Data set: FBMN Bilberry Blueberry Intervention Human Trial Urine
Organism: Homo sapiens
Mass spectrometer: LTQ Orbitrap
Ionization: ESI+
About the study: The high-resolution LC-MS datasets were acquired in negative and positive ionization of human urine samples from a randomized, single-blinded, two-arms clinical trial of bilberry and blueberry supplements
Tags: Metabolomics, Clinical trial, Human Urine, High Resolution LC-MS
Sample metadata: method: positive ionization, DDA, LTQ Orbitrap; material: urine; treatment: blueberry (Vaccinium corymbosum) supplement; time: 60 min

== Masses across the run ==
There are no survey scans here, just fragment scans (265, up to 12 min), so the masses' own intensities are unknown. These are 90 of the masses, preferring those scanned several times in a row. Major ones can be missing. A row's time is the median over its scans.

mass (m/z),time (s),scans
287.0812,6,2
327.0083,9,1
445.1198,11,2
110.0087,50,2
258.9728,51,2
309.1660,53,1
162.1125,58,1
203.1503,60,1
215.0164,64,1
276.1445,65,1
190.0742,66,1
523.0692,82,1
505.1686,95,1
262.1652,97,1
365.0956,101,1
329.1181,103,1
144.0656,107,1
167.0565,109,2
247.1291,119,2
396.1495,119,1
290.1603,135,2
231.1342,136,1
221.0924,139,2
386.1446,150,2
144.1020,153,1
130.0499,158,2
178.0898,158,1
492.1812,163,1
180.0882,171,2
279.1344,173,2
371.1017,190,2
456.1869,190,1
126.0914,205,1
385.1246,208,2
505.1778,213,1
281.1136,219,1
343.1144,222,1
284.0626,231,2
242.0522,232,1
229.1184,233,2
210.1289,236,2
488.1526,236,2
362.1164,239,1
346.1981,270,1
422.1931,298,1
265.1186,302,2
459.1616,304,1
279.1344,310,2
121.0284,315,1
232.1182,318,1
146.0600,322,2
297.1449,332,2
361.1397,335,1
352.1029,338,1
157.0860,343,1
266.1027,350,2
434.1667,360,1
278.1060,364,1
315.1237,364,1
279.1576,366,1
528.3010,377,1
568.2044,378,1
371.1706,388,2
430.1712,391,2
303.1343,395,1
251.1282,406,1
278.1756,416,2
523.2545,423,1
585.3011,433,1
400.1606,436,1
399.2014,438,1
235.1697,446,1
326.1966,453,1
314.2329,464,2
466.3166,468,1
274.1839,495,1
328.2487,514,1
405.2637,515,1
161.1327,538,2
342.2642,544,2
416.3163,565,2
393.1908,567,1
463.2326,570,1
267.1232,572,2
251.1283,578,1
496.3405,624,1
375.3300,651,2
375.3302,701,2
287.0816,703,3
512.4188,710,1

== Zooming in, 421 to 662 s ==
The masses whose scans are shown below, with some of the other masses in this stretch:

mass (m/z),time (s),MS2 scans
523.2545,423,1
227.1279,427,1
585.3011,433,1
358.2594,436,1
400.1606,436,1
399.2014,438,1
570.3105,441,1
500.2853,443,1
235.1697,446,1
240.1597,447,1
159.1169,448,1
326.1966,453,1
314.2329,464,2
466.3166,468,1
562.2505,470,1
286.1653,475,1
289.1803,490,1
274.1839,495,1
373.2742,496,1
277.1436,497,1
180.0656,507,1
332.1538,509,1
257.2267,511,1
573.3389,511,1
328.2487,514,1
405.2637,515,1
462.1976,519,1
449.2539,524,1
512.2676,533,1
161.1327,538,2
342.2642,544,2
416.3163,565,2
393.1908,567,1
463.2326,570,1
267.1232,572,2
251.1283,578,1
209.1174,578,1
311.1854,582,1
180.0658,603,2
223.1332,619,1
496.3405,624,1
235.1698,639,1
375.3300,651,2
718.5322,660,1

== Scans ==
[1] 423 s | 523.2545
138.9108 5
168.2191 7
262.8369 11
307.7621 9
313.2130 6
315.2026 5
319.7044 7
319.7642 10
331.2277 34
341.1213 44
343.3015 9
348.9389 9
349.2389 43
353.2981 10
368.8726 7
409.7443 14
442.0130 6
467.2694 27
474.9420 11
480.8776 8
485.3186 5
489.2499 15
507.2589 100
Best ion formula, uncertain: C27H39O10+. A better scan would help confirm this.

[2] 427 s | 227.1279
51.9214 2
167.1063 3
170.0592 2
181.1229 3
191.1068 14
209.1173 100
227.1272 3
C12H19O4+; most likely C12H18O4 as [M+H]+. No structure assigned.
Peaks: 227.1272 C12H19O4+ precursor; 209.1173 C12H17O3+; 191.1068 C12H15O2+
Possible structures for C12H18O4 [M+H]+ (probability): CC1(CC(=O)O)CCC2C1C(=O)OC2(C)C 7%; 2-butylidene-3-ethylidenehexanedioic acid, CC=C(CCC(=O)O)C(=CCCC)C(=O)O 6%; something else 87%

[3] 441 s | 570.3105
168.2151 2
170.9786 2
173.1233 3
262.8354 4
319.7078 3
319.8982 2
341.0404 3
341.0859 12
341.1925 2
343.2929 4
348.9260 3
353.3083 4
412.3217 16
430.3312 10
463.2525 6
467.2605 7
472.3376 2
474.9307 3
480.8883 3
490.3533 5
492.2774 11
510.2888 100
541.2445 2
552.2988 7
C29H48NO8S+; most likely C29H47NO8S as [M+H]+. No structure assigned. Class: Steroids and steroid derivatives.
Peaks: 552.2988 C29H46NO7S+; 510.2888 C27H44NO6S+; 492.2774 C27H42NO5S+; 490.3533 C29H48NO5+; 430.3312 C27H44NO3+

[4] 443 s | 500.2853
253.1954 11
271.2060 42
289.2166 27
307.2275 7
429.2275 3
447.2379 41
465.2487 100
C25H42NO9+; most likely C25H38O9 as [M+NH4]+. No structure assigned. Class: Steroids and steroid derivatives.
Peaks: 465.2487 C25H37O8+; 447.2379 C25H35O7+; 289.2166 C19H29O2+; 271.2060 C19H27O+; 253.1954 C19H25+
Possible structures for C25H38O9 [M+NH4]+ (probability): 11-beta-hydroxyandrosterone-3-glucuronide, CC12CC(O)C3C(CCC4CC(OC5OC(C(=O)O)C(O)C(O)C5O)CCC43C)C1CCC2=O 29%; CC12CC(O)C3C(CCC4CC(OC(=O)C(O)C(O)C(O)C(O)C=O)CCC43C)C1CCC2=O 5%; something else 66%

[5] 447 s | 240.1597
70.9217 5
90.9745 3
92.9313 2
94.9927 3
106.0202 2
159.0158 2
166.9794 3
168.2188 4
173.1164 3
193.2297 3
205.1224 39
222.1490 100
Best ion formula, uncertain: C13H22NO3+.
Peaks: 222.1490 C13H20NO2+; 205.1224 C13H17O2+

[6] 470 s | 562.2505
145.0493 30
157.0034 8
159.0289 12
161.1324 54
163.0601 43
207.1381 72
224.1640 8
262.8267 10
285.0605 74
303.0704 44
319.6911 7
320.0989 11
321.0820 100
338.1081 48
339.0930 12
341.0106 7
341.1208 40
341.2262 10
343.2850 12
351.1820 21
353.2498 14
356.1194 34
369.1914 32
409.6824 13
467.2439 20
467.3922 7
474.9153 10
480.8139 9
Formula candidates: C26H44NO8S2+, score 0.11.

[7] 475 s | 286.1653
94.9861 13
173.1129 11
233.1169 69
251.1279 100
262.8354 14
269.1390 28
Mass differences fit NH3 to 269.1390, H2O + NH3 to 251.1279. Formula candidates: C14H24NO5+, score 0.45.

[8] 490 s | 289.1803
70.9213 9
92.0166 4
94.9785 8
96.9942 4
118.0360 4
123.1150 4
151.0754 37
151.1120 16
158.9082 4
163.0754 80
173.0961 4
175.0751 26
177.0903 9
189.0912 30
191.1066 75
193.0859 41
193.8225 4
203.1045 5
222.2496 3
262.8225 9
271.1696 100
Ion formula C18H25O3+; adduct and structure open.
Peaks: 193.0859 C11H13O3+; 191.1066 C12H15O2+; 189.0912 C12H13O2+; 177.0903 C11H13O2+; 175.0751 C11H11O2+; 173.0961 C12H13O+; 163.0754 C10H11O2+; 151.1120 C10H15O+; 151.0754 C9H11O2+

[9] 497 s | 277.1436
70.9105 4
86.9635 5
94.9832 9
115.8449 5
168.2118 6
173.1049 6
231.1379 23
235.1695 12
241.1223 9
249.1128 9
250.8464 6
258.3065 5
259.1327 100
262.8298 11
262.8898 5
Ion formula C16H21O4+; adduct and structure open.
Peaks: 259.1327 C16H19O3+; 241.1223 C16H17O2+; 231.1379 C15H19O2+

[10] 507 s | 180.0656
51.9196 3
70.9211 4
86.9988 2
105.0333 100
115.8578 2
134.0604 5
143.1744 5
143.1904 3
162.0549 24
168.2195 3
[M+H]+ of C9H9NO3: Hippuric acid, O=C(O)CNC(=O)c1ccccc1. Class: Benzene and substituted derivatives.
Peaks: 162.0549 C9H8NO2+; 134.0604 C8H8NO+; 105.0333 C7H5O+ benzoyl
Possible structures for C9H9NO3 [M+H]+ (probability): Hippuric acid, O=C(O)CNC(=O)c1ccccc1 90%; something else 10%

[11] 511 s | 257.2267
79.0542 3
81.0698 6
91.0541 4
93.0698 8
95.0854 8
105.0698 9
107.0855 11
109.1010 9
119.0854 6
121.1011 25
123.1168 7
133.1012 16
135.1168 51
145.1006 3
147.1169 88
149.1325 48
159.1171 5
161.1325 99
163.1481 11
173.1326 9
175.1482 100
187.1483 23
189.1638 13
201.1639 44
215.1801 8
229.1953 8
Ion formula C19H29+; adduct and structure open. Class: Steroids and steroid derivatives.
Peaks: 229.1953 C17H25+; 201.1639 C15H21+; 189.1638 C14H21+; 187.1483 C14H19+; 175.1482 C13H19+; 173.1326 C13H17+; 163.1481 C12H19+; 161.1325 C12H17+; 159.1171 C12H15+; 149.1325 C11H17+; 147.1169 C11H15+; 135.1168 C10H15+; 133.1012 C10H13+; 123.1168 C9H15+; 121.1011 C9H13+; 119.0854 C9H11+; 109.1010 C8H13+; 107.0855 C8H11+; 105.0698 C8H9+; 95.0854 C7H11+; 93.0698 C7H9+; 91.0541 C7H7+; 81.0698 C6H9+
Possible structures (probability): Androstane-3,17-diol, CC12CCC3C(CCC4CC(O)CCC43C)C1CCC2O as [M+H-2H2O]+ 17%; CC12CCCC1C1CC=C3CC(O)CCC3(C)C1CC2 as [M+H-H2O]+ 9%; CC12CCCC=C1CCC1C2CCC2(C)C(O)CCC12 as [M+H-H2O]+ 9%; something else 65%

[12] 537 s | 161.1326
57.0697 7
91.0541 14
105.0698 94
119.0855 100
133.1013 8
Ion formula C12H17+; adduct and structure open. Class: Benzene and substituted derivatives.
Peaks: 133.1013 C10H13+; 119.0855 C9H11+; 105.0698 C8H9+; 91.0541 C7H7+; 57.0697 C4H9+
Possible structures (probability): 1-[4-(2-methylpropyl)phenyl]ethan-1-ol, CC(C)Cc1ccc(C(C)O)cc1 as [M+H-H2O]+ 37%; 1-ethenyl-4-(2-methylpropyl)benzene, C=Cc1ccc(CC(C)C)cc1 as [M+H]+ 3%; something else 60%

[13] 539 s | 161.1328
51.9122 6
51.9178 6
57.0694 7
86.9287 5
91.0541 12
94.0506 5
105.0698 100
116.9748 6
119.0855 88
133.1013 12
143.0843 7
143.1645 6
Ion formula C12H17+; adduct and structure open. Class: Benzene and substituted derivatives.
Peaks: 133.1013 C10H13+; 119.0855 C9H11+; 105.0698 C8H9+; 91.0541 C7H7+; 57.0694 C4H9+
Possible structures (probability): 1-[4-(2-methylpropyl)phenyl]ethan-1-ol, CC(C)Cc1ccc(C(C)O)cc1 as [M+H-H2O]+ 37%; 1-ethenyl-4-(2-methylpropyl)benzene, C=Cc1ccc(CC(C)C)cc1 as [M+H]+ 3%; something else 60%

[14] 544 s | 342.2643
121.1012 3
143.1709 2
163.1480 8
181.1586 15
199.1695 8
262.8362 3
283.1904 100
Ion formula C19H36NO4+; adduct and structure open. Class: Fatty Acyls.
Peaks: 283.1904 C16H27O4+; 199.1695 C12H23O2+; 181.1586 C12H21O+; 163.1480 C12H19+

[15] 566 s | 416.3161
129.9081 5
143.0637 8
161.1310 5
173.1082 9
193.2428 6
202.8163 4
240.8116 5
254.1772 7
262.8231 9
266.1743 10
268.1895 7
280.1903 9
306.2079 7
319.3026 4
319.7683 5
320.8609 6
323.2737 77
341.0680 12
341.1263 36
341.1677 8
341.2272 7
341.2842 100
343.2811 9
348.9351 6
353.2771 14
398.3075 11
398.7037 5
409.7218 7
Ion formula C26H42NO3+; adduct and structure open. Class: Steroids and steroid derivatives.
Peaks: 341.2842 C24H37O+; 323.2737 C24H35+; 280.1903 C16H26NO3+; 268.1895 C15H26NO3+; 266.1743 C15H24NO3+

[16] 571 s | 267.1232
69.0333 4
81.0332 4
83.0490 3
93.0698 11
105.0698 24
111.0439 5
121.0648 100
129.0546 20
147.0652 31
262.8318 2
Ion formula C14H19O5+; adduct and structure open.
Peaks: 147.0652 C6H11O4+; 129.0546 C6H9O3+; 121.0648 C8H9O+; 111.0439 C6H7O2+; 105.0698 C8H9+; 93.0698 C7H9+; 69.0333 C4H5O+

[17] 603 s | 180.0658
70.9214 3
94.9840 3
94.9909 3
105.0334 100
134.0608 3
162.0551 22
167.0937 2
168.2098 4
[M+H]+ of C9H9NO3: Hippuric acid, O=C(O)CNC(=O)c1ccccc1.
Peaks: 162.0551 C9H8NO2+; 105.0334 C7H5O+ benzoyl
Possible structures for C9H9NO3 [M+H]+ (probability): Hippuric acid, O=C(O)CNC(=O)c1ccccc1 90%; something else 10%

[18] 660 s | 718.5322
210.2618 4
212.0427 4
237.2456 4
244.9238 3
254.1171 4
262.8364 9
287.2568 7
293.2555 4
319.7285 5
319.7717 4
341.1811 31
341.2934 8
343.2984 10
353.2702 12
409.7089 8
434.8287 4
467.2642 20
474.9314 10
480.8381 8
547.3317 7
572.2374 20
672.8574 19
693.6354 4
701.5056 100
Mass differences fit NH3 to 701.5056.

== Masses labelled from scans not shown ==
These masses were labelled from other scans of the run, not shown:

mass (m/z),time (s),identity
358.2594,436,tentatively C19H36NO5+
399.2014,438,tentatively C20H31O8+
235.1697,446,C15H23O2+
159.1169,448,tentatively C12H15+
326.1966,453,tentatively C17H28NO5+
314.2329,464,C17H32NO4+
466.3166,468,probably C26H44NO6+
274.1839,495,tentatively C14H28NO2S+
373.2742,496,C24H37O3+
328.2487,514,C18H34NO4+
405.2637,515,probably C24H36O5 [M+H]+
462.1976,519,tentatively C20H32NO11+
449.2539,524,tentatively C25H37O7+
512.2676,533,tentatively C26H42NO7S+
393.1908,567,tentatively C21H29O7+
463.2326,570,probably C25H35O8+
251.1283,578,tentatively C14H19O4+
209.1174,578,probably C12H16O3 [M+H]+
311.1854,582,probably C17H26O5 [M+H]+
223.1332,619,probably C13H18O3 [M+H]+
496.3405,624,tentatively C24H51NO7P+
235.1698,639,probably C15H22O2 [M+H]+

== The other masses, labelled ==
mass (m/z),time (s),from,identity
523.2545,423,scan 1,tentatively C27H39O10+
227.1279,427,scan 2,probably C12H18O4 [M+H]+
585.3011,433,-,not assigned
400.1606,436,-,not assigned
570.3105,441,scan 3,probably C29H47NO8S [M+H]+
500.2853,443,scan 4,probably C25H38O9 [M+NH4]+
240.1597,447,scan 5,tentatively C13H22NO3+
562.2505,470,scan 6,not assigned
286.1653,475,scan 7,not assigned
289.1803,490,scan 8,C18H25O3+
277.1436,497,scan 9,C16H21O4+
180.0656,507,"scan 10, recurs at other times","Hippuric acid, C9H9NO3 [M+H]+ (perhaps background, or a peak's tail)"
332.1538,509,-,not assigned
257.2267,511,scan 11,C19H29+
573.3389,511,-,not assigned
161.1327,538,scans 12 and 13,C12H17+
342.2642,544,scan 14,C19H36NO4+
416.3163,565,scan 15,C26H42NO3+
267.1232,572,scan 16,C14H19O5+
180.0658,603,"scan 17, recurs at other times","Hippuric acid, C9H9NO3 [M+H]+ (perhaps background, or a peak's tail)"
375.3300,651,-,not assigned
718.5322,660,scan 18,not assigned